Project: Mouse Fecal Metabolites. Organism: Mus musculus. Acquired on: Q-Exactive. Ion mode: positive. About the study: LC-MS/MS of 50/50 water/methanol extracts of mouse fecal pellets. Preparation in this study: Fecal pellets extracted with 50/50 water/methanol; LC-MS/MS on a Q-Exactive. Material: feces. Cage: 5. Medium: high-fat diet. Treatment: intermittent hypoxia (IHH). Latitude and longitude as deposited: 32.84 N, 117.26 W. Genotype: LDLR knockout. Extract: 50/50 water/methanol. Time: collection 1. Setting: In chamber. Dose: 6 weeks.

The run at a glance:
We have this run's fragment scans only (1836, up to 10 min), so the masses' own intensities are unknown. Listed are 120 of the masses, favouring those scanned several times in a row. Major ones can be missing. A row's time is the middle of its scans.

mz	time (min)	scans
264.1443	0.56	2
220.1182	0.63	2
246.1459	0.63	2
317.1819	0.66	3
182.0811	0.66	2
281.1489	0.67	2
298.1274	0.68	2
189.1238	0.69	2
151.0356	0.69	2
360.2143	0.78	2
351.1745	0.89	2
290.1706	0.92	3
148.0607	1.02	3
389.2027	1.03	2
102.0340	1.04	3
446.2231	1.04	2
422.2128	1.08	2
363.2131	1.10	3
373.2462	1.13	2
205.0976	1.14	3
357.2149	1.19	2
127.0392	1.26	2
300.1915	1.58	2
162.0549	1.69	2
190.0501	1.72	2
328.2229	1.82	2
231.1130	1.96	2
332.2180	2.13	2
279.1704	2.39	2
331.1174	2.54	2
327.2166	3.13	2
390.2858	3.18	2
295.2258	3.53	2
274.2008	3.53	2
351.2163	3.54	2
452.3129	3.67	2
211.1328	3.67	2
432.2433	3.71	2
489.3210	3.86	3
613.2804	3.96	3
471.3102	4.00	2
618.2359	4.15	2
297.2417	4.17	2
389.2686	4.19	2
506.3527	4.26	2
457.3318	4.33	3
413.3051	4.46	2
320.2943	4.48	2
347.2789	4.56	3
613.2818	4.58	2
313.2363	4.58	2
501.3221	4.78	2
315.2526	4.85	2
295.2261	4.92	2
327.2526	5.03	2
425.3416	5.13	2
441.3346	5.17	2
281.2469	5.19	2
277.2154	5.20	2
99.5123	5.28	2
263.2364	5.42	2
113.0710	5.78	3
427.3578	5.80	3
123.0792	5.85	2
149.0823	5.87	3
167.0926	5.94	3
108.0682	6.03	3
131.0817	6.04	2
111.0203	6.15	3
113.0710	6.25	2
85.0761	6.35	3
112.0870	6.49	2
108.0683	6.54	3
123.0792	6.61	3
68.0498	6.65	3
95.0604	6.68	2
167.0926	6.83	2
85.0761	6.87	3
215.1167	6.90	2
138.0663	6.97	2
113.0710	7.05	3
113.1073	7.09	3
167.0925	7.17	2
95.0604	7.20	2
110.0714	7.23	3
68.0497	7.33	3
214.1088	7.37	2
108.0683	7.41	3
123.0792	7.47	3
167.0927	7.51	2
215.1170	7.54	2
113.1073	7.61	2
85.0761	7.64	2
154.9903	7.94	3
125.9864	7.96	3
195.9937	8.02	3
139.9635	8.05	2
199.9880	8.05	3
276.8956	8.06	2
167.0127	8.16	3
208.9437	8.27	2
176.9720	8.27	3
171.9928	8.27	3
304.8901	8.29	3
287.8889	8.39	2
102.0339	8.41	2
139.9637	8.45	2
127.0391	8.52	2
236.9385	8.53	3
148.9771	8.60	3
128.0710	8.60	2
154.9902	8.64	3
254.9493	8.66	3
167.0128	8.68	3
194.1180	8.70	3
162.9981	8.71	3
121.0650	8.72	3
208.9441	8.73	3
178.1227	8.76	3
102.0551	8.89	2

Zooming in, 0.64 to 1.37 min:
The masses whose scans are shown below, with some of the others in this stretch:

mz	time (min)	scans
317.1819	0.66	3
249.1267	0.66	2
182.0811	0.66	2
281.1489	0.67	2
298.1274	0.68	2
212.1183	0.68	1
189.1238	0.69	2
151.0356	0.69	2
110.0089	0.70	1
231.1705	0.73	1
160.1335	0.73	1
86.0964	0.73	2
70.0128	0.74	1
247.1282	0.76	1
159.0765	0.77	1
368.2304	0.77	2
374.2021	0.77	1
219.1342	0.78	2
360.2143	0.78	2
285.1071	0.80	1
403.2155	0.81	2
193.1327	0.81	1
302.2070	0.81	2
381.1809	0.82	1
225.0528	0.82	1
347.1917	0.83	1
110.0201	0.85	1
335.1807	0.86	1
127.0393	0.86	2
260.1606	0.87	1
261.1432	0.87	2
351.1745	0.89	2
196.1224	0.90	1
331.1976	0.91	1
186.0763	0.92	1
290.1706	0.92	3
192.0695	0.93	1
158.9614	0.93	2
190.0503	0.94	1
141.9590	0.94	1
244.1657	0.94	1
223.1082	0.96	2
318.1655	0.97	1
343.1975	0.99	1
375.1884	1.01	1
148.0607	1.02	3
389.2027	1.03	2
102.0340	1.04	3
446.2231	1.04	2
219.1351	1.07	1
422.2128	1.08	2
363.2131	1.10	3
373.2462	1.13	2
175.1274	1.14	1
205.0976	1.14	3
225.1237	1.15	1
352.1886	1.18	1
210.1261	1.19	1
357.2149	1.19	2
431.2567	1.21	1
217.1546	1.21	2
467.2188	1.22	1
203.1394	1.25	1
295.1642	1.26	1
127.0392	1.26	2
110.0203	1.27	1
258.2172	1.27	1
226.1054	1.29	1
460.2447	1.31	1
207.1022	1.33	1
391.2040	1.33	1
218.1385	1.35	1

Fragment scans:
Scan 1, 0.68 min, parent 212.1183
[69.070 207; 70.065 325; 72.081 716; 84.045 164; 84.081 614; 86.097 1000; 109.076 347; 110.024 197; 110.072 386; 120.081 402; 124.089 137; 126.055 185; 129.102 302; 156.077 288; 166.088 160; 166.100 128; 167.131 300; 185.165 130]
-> By mass alone: 120.081 C8H10N+, 86.097 C5H12N+, 84.081 C5H10N+, 72.081 C4H10N+. Ranked ion formulas (unconfirmed): C13H14N3+ 0.35.

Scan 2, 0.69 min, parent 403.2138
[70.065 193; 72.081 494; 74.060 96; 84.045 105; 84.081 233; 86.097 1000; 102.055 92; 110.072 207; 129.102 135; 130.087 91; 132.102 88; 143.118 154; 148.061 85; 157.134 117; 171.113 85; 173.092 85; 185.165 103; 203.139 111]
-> By mass alone: 102.055 C4H8NO2+, 86.097 C5H12N+, 84.081 C5H10N+, 84.045 C4H6NO+, 74.060 C3H8NO+, 72.081 C4H10N+, 70.065 C4H8N+.

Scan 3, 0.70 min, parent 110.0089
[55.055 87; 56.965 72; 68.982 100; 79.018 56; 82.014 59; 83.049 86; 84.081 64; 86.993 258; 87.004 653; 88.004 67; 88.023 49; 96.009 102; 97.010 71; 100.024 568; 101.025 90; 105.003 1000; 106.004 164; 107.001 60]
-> Likely magnesium adduct ion: MgC3H4NO2+.

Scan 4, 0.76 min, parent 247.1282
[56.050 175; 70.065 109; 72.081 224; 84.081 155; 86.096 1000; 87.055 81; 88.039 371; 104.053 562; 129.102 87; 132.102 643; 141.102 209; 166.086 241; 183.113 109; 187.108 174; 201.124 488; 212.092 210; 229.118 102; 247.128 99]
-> Tentatively Asp-Ile, CCC(C)C(NC(=O)C(N)CC(=O)O)C(=O)O or a related isomer (C10H18N2O5, [M+H]+). Likely class: Carboxylic acids and derivatives.
Fragment ions: 56.050 C3H6N+; 70.065 C4H8N+; 72.081 C4H10N+; 84.081 C5H10N+; 86.096 C5H12N+; 87.055 C3H7N2O+; 88.039 C3H6NO2+; 129.102 C6H13N2O+; 132.102 C6H14NO2+; 141.102 C7H13N2O+; 166.086 C9H12NO2+; 183.113 C9H15N2O2+ (loss of CH2O2 + H2O); 187.108 C8H15N2O3+ (loss of C2H4O2); 201.124 C9H17N2O3+ (loss of CH2O2); 212.092 C10H14NO4+ (loss of H2O + NH3); 229.118 C10H17N2O4+ (loss of H2O); 247.128 precursor

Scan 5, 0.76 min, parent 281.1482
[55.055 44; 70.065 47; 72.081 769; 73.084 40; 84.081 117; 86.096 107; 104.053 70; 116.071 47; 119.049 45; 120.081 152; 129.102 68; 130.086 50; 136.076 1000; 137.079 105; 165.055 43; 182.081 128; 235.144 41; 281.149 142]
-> Tentatively Val-Tyr, CC(C)C(N)C(=O)NC(Cc1ccc(O)cc1)C(=O)O or a related isomer (C14H20N2O4, [M+H]+).
Structure candidates for C14H20N2O4 [M+H]+, most likely first: Val-Tyr, CC(C)C(N)C(=O)NC(Cc1ccc(O)cc1)C(=O)O, p=0.21; Tyrosyl-Valine, CC(C)C(NC(=O)C(N)Cc1ccc(O)cc1)C(=O)O, p=0.05; not listed, p=0.74
Fragment ions: 55.055 C4H7+; 70.065 C4H8N+; 72.081 C4H10N+; 84.081 C5H10N+; 86.096 C5H12N+; 116.071 C5H10NO2+; 119.049 C8H7O+; 120.081 C8H10N+; 129.102 C6H13N2O+; 130.086 C6H12NO2+; 136.076 C8H10NO+; 165.055 C9H9O3+; 182.081 C9H12NO3+ (loss of C5H9NO); 235.144 C13H19N2O2+ (loss of CH2O2); 281.149 precursor

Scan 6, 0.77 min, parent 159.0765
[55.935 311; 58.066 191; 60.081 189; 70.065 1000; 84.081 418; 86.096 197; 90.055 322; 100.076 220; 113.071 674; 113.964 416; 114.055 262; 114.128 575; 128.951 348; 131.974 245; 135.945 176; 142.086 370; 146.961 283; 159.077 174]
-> Likely formula C6H10N2O3 ([M+H]+, ion C6H11N2O3+).
Fragment ions: 58.066 C3H8N+; 60.081 C3H10N+ (loss of C3HNO3); 70.065 C4H8N+ (loss of C2H3NO3); 84.081 C5H10N+ (loss of CHNO3); 90.055 C3H8NO2+ (loss of C3H3NO); 100.076 C5H10NO+ (loss of CHNO2); 113.071 C5H9N2O+ (loss of CH2O2); 114.055 C5H8NO2+ (loss of CH3NO); 159.077 precursor

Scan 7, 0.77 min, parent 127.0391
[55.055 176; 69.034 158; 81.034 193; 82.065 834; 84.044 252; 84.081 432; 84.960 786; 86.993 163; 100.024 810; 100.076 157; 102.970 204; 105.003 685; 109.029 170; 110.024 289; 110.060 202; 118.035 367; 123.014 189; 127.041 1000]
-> Losses from the precursor: H2O to 109.029, CH2O2 to 81.034. By mass alone: 55.055 C4H7+.

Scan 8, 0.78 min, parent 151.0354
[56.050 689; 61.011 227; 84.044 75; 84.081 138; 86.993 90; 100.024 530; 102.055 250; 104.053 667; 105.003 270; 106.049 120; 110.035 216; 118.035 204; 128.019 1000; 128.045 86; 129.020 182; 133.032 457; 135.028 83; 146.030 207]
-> Likely magnesium adduct ion: MgC5H7N2O2+. This scan alone may not settle the call.

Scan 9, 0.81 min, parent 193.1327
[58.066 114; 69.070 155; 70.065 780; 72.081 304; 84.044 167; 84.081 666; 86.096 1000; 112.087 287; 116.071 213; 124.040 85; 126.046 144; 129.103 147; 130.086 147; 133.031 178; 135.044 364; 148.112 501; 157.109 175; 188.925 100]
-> Losses from the precursor: CH3NO to 148.112. Ranked ion formulas (unconfirmed): C11H17N2O+ 0.72. Top candidate: [M+H]+ of C11H16N2O. If C11H17N2O+: peaks explained: 148.112 C10H14N+, 129.103 C6H13N2O+, 86.096 C5H12N+, 84.081 C5H10N+, 84.044 C4H6NO+, 72.081 C4H10N+, 70.065 C4H8N+, 69.070 C5H9+, 58.066 C3H8N+.

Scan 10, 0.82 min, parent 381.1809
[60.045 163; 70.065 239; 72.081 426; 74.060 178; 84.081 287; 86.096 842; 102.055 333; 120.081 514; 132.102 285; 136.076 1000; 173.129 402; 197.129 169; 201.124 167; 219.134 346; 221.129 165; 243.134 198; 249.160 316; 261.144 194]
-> By mass alone: 120.081 C8H10N+, 102.055 C4H8NO2+, 86.096 C5H12N+, 84.081 C5H10N+, 74.060 C3H8NO+, 72.081 C4H10N+, 70.065 C4H8N+, 60.045 C2H6NO+. Ranked ion formulas (unconfirmed): C22H25N2O4+ 0.37.

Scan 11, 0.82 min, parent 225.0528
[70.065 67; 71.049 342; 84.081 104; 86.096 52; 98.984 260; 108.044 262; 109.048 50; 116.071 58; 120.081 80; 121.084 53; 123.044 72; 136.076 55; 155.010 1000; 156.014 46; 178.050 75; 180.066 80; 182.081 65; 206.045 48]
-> By mass alone: 120.081 C8H10N+, 116.071 C5H10NO2+, 86.096 C5H12N+, 84.081 C5H10N+, 70.065 C4H8N+.

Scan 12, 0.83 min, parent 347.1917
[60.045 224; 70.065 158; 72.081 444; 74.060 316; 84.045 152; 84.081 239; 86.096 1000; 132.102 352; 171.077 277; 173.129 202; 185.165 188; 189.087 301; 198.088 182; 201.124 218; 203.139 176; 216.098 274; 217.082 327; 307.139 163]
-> Likely formula C14H26N4O6 ([M+H]+, ion C14H27N4O6+).
Fragment ions: 60.045 C2H6NO+; 70.065 C4H8N+; 72.081 C4H10N+; 74.060 C3H8NO+; 84.045 C4H6NO+; 84.081 C5H10N+; 86.096 C5H12N+; 132.102 C6H14NO2+; 171.077 C7H11N2O3+; 173.129 C8H17N2O2+; 185.165 C10H21N2O+; 189.087 C7H13N2O4+; 198.088 C8H12N3O3+; 201.124 C9H17N2O3+; 203.139 C9H19N2O3+; 216.098 C8H14N3O4+; 217.082 C8H13N2O5+

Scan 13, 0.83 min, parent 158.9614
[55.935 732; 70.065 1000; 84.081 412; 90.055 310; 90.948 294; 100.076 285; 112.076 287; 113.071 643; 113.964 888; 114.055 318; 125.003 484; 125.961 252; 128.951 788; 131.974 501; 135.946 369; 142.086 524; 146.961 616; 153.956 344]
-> Likely salt cluster ion.

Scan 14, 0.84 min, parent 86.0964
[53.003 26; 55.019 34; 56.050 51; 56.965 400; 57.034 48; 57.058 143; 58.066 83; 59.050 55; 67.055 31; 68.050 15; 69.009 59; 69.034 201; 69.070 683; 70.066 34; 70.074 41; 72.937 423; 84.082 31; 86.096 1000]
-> Composition C5H12N+; not identified further. Possibly formed in the source.

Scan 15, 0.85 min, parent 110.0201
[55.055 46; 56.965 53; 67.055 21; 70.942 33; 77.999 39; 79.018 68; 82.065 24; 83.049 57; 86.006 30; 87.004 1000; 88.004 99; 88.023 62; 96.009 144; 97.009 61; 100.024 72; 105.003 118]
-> Likely inorganic or metal-containing ion.

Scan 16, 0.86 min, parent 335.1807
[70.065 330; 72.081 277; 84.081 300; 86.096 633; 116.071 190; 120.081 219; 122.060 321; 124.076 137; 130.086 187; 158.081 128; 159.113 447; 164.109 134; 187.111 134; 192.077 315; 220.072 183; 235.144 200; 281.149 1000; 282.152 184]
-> Tentative composition C14H27N2O7+.
Fragment ions: 70.065 C4H8N+; 72.081 C4H10N+; 84.081 C5H10N+; 86.096 C5H12N+; 116.071 C5H10NO2+; 120.081 C8H10N+; 122.060 C7H8NO+; 124.076 C7H10NO+; 130.086 C6H12NO2+; 158.081 C7H12NO3+; 159.113 C7H15N2O2+; 187.111 C13H15O+; 235.144 C13H19N2O2+; 281.149 C14H21N2O4+ (loss of 3 H2O)

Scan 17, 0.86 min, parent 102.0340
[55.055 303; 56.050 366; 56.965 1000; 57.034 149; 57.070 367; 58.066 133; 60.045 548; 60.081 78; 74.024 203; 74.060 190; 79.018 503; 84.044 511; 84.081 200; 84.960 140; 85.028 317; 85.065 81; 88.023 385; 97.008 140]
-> Not annotated.

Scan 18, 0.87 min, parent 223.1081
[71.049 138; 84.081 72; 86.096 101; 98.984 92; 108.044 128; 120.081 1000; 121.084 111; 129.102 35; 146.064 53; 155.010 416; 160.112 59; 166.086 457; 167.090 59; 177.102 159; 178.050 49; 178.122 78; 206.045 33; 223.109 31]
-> Likely Glycyl-phenylalanine, NCC(=O)NC(Cc1ccccc1)C(=O)O or a close isomer (C11H14N2O3, [M+H]+). Likely class: Carboxylic acids and derivatives. This scan alone may not settle the call.
Fragment ions: 71.049 C4H7O+; 84.081 C5H10N+; 86.096 C5H12N+; 108.044 C6H6NO+; 120.081 C8H10N+; 166.086 C9H12NO2+ (loss of C2H3NO); 177.102 C10H13N2O+ (loss of CH2O2); 178.050 C9H8NO3+ (loss of C2H7N); 223.109 precursor

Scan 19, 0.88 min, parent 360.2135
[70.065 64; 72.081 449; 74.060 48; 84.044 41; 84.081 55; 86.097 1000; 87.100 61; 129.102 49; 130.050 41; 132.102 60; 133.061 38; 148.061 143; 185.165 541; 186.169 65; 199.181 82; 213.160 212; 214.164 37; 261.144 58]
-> Tentatively Leu-Val-Glu, CC(C)CC(N)C(=O)NC(C(=O)NC(CCC(=O)O)C(=O)O)C(C)C or a related isomer (C16H29N3O6, [M+H]+).
Structure candidates for C16H29N3O6 [M+H]+, most likely first: Leu-Val-Glu, CC(C)CC(N)C(=O)NC(C(=O)NC(CCC(=O)O)C(=O)O)C(C)C, p=0.08; Val-Leu-Glu, CC(C)CC(NC(=O)C(N)C(C)C)C(=O)NC(CCC(=O)O)C(=O)O, p=0.06; not listed, p=0.86
Fragment ions: 70.065 C4H8N+; 72.081 C4H10N+; 74.060 C3H8NO+; 84.044 C4H6NO+; 84.081 C5H10N+; 86.097 C5H12N+; 129.102 C6H13N2O+; 130.050 C5H8NO3+; 132.102 C6H14NO2+; 148.061 C5H10NO4+; 185.165 C10H21N2O+; 199.181 C11H23N2O+; 213.160 C11H21N2O2+; 261.144 C11H21N2O5+ (loss of C5H9NO)

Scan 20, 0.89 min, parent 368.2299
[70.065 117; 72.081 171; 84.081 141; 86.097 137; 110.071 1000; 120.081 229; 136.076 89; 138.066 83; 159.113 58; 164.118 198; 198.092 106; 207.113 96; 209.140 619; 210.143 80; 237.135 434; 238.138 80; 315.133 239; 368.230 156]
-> Likely formula C17H29N5O4 ([M+H]+, ion C17H30N5O4+).
Structure candidates for C17H29N5O4 [M+H]+, most likely first: CCC(C)C(NC(=O)C(NC(=O)C(N)Cc1cnc[nH]1)C(C)C)C(=O)O, p=0.17; CC(C)CC(NC(=O)C(NC(=O)C(N)Cc1cnc[nH]1)C(C)C)C(=O)O, p=0.06; not listed, p=0.77
Fragment ions: 70.065 C4H8N+; 72.081 C4H10N+; 84.081 C5H10N+; 86.097 C5H12N+; 110.071 C5H8N3+; 120.081 C8H10N+; 136.076 C8H10NO+; 138.066 C6H8N3O+; 159.113 C7H15N2O2+; 164.118 C9H14N3+; 198.092 C13H12NO+; 207.113 C11H15N2O2+; 209.140 C10H17N4O+; 237.135 C11H17N4O2+; 368.230 precursor

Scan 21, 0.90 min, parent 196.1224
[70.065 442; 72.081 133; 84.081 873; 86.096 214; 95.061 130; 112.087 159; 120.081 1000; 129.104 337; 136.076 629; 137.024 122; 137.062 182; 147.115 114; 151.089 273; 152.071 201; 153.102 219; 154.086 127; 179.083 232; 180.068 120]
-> By mass alone: 120.081 C8H10N+, 86.096 C5H12N+, 72.081 C4H10N+.

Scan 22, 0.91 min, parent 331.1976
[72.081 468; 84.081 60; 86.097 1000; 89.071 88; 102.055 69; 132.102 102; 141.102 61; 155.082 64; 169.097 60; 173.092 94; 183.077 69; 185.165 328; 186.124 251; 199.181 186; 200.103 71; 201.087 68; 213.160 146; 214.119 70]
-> Tentatively Asn-Val-Val, CC(C)C(NC(=O)C(NC(=O)C(N)CC(N)=O)C(C)C)C(=O)O or a related isomer (C14H26N4O5, [M+H]+).
Structure candidates for C14H26N4O5 [M+H]+, most likely first: Asn-Val-Val, CC(C)C(NC(=O)C(NC(=O)C(N)CC(N)=O)C(C)C)C(=O)O, p=0.37; not listed, p=0.63
Fragment ions: 72.081 C4H10N+; 84.081 C5H10N+; 86.097 C5H12N+; 89.071 C3H9N2O+; 102.055 C4H8NO2+; 132.102 C6H14NO2+; 141.102 C7H13N2O+; 155.082 C7H11N2O2+; 169.097 C8H13N2O2+; 173.092 C7H13N2O3+; 183.077 C8H11N2O3+; 185.165 C10H21N2O+; 186.124 C8H16N3O2+; 199.181 C11H23N2O+; 200.103 C8H14N3O3+; 201.087 C8H13N2O4+; 213.160 C11H21N2O2+; 214.119 C9H16N3O3+

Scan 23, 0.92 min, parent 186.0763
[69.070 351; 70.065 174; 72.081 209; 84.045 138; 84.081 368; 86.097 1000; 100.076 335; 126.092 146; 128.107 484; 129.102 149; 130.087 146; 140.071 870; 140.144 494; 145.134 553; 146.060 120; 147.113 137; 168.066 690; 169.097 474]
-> Likely formula C8H11NO4 ([M+H]+, ion C8H12NO4+).
Fragment ions: 69.070 C5H9+; 70.065 C4H8N+; 72.081 C4H10N+; 84.045 C4H6NO+; 84.081 C5H10N+; 86.097 C5H12N+ (loss of C3O4); 100.076 C5H10NO+ (loss of C3H2O3); 130.087 C6H12NO2+ (loss of C2O2); 140.071 C7H10NO2+ (loss of CH2O2); 168.066 C8H10NO3+ (loss of H2O)

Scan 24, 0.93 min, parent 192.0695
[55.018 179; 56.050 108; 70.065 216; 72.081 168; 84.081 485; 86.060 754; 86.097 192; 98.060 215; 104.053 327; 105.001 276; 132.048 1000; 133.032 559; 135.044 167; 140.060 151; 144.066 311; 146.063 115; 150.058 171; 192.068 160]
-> Tentatively N-acetyl-dl-methionine, CSCCC(NC(C)=O)C(=O)O or a related isomer (C7H13NO3S, [M+H]+).
Structure candidates for C7H13NO3S [M+H]+, most likely first: N-acetyl-dl-methionine, CSCCC(NC(C)=O)C(=O)O, p=0.36; not listed, p=0.64
Fragment ions: 55.018 C3H3O+; 56.050 C3H6N+; 70.065 C4H8N+; 72.081 C4H10N+; 84.081 C5H10N+; 86.060 C4H8NO+; 86.097 C5H12N+; 98.060 C5H8NO+ (loss of C2H6O2S); 104.053 C4H10NS+ (loss of C3H4O3); 105.001 C3H5O2S+ (loss of C4H9NO); 132.048 C5H10NOS+ (loss of C2H4O2); 133.032 C5H9O2S+ (loss of C2H5NO); 144.066 C6H10NO3+ (loss of CH4S); 146.063 C6H12NOS+ (loss of CH2O2); 150.058 C5H12NO2S+ (loss of C2H2O); 192.068 precursor

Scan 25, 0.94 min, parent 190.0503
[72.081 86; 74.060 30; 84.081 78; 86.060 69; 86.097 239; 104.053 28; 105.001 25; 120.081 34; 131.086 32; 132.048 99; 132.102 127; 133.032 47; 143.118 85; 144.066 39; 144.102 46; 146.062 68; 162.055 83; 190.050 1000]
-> Composition C10H8NO3+; not identified further. This ion alone may not settle the call.

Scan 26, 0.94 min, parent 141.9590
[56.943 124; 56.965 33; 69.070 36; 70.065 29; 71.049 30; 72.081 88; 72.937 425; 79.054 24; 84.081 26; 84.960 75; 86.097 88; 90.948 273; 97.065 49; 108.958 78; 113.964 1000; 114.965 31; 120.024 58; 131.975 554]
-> Likely inorganic or metal-containing ion.

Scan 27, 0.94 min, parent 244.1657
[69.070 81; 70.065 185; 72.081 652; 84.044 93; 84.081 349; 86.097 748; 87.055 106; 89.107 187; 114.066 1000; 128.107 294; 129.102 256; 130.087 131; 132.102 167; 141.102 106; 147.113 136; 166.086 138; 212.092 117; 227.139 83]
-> Likely formula C11H21N3O3 ([M+H]+, ion C11H22N3O3+). Likely class: Carboxylic acids and derivatives.
Fragment ions: 69.070 C5H9+; 70.065 C4H8N+; 72.081 C4H10N+; 84.044 C4H6NO+; 84.081 C5H10N+; 86.097 C5H12N+; 87.055 C3H7N2O+; 89.107 C4H13N2+; 114.066 C4H8N3O+; 128.107 C7H14NO+; 129.102 C6H13N2O+; 130.087 C6H12NO2+; 132.102 C6H14NO2+; 141.102 C7H13N2O+; 147.113 C6H15N2O2+ (loss of C5H7NO); 166.086 C9H12NO2+; 227.139 C11H19N2O3+ (loss of NH3)

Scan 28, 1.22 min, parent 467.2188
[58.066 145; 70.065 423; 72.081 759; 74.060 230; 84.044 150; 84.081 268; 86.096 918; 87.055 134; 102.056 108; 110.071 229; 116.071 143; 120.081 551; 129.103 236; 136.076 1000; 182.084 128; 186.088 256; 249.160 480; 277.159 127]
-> By mass alone: 120.081 C8H10N+, 116.071 C5H10NO2+, 102.056 C4H8NO2+, 87.055 C3H7N2O+, 86.096 C5H12N+, 84.081 C5H10N+, 84.044 C4H6NO+, 74.060 C3H8NO+, 72.081 C4H10N+, 70.065 C4H8N+, 58.066 C3H8N+. Ranked ion formulas (unconfirmed): C26H31N2O6+ 0.14.

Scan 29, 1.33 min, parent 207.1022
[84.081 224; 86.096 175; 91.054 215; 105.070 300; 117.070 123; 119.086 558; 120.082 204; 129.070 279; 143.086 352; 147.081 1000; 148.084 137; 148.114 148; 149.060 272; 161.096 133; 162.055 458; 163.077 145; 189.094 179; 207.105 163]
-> Losses from the precursor: CH2O2 to 161.096, C2H4O2 to 147.081, CH2O2 + H2O to 143.086. By mass alone: 143.086 C11H11+, 129.070 C10H9+, 119.086 C9H11+, 117.070 C9H9+, 105.070 C8H9+, 91.054 C7H7+, 86.096 C5H12N+, 84.081 C5H10N+.

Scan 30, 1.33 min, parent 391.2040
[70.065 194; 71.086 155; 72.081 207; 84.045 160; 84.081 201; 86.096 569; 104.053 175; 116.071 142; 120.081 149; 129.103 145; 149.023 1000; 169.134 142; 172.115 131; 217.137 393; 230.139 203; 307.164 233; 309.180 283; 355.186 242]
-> Likely formula C17H30N2O8 ([M+H]+, ion C17H31N2O8+). Likely class: Carboxylic acids and derivatives. This scan alone may not settle the call.
Fragment ions: 70.065 C4H8N+; 71.086 C5H11+; 72.081 C4H10N+; 84.045 C4H6NO+; 84.081 C5H10N+; 86.096 C5H12N+; 116.071 C5H10NO2+; 120.081 C8H10N+; 129.103 C6H13N2O+; 149.023 C8H5O3+; 169.134 C9H17N2O+; 230.139 C11H20NO4+; 307.164 C16H23N2O4+; 309.180 C16H25N2O4+; 355.186 C17H27N2O6+ (loss of 2 H2O)

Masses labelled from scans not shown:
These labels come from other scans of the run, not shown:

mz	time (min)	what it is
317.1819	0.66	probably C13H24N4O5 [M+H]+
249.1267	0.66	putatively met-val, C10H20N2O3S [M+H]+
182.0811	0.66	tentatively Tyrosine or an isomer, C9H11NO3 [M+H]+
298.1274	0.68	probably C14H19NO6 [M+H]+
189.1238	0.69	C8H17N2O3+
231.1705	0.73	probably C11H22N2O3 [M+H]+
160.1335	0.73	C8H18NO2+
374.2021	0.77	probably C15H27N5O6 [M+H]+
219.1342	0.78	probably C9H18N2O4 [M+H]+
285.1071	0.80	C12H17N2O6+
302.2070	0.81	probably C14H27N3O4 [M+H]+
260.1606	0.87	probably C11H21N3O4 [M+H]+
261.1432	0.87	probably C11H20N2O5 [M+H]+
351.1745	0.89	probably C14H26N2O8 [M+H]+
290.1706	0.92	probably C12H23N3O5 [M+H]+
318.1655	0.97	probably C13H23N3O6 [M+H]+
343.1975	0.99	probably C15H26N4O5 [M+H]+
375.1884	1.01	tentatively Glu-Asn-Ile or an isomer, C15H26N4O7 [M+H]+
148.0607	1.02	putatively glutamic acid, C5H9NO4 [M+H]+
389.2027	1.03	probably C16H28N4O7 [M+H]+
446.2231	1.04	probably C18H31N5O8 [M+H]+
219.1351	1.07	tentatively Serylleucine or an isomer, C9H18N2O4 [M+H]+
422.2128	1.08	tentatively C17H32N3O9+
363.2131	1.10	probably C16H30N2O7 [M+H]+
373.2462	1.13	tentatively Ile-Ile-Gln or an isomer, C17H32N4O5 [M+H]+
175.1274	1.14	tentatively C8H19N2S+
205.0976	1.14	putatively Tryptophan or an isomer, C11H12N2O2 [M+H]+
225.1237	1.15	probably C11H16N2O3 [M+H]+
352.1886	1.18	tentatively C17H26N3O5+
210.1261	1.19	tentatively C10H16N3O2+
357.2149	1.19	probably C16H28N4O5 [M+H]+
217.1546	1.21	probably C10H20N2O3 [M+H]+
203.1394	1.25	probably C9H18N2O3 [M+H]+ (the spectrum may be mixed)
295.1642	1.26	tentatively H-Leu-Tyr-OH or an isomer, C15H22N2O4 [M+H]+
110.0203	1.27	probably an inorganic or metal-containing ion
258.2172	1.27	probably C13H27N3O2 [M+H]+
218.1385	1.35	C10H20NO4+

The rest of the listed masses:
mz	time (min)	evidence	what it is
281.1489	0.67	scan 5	tentatively Val-Tyr or an isomer, C14H20N2O4 [M+H]+
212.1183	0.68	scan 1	not assigned
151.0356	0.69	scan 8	probably a magnesium adduct ion
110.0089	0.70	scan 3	probably a magnesium adduct ion
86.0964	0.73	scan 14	probably C5H12N+
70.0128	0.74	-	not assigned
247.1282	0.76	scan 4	tentatively Asp-Ile or an isomer, C10H18N2O5 [M+H]+
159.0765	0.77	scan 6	probably C6H10N2O3 [M+H]+
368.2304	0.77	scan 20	probably C17H29N5O4 [M+H]+
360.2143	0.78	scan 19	tentatively Leu-Val-Glu or an isomer, C16H29N3O6 [M+H]+
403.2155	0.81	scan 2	not assigned
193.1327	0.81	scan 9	not assigned
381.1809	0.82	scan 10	not assigned
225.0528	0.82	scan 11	not assigned
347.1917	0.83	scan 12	probably C14H26N4O6 [M+H]+
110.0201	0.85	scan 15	probably an inorganic or metal-containing ion
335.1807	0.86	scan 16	tentatively C14H27N2O7+
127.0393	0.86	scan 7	not assigned
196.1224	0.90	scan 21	not assigned
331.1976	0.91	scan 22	tentatively Asn-Val-Val or an isomer, C14H26N4O5 [M+H]+
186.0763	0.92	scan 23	probably C8H11NO4 [M+H]+
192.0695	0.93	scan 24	tentatively N-acetyl-dl-methionine or an isomer, C7H13NO3S [M+H]+
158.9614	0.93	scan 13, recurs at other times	probably a salt cluster ion (perhaps background, or a peak's tail)
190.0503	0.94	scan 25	probably C10H8NO3+
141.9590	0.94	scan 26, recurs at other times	probably an inorganic or metal-containing ion (perhaps background, or a peak's tail)
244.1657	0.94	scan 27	probably C11H21N3O3 [M+H]+
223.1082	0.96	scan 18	likely Glycyl-phenylalanine or an isomer, C11H14N2O3 [M+H]+
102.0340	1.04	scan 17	not assigned
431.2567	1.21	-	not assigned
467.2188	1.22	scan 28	not assigned
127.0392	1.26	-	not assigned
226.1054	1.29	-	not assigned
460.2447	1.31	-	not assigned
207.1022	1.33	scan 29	not assigned
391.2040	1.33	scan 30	probably C17H30N2O8 [M+H]+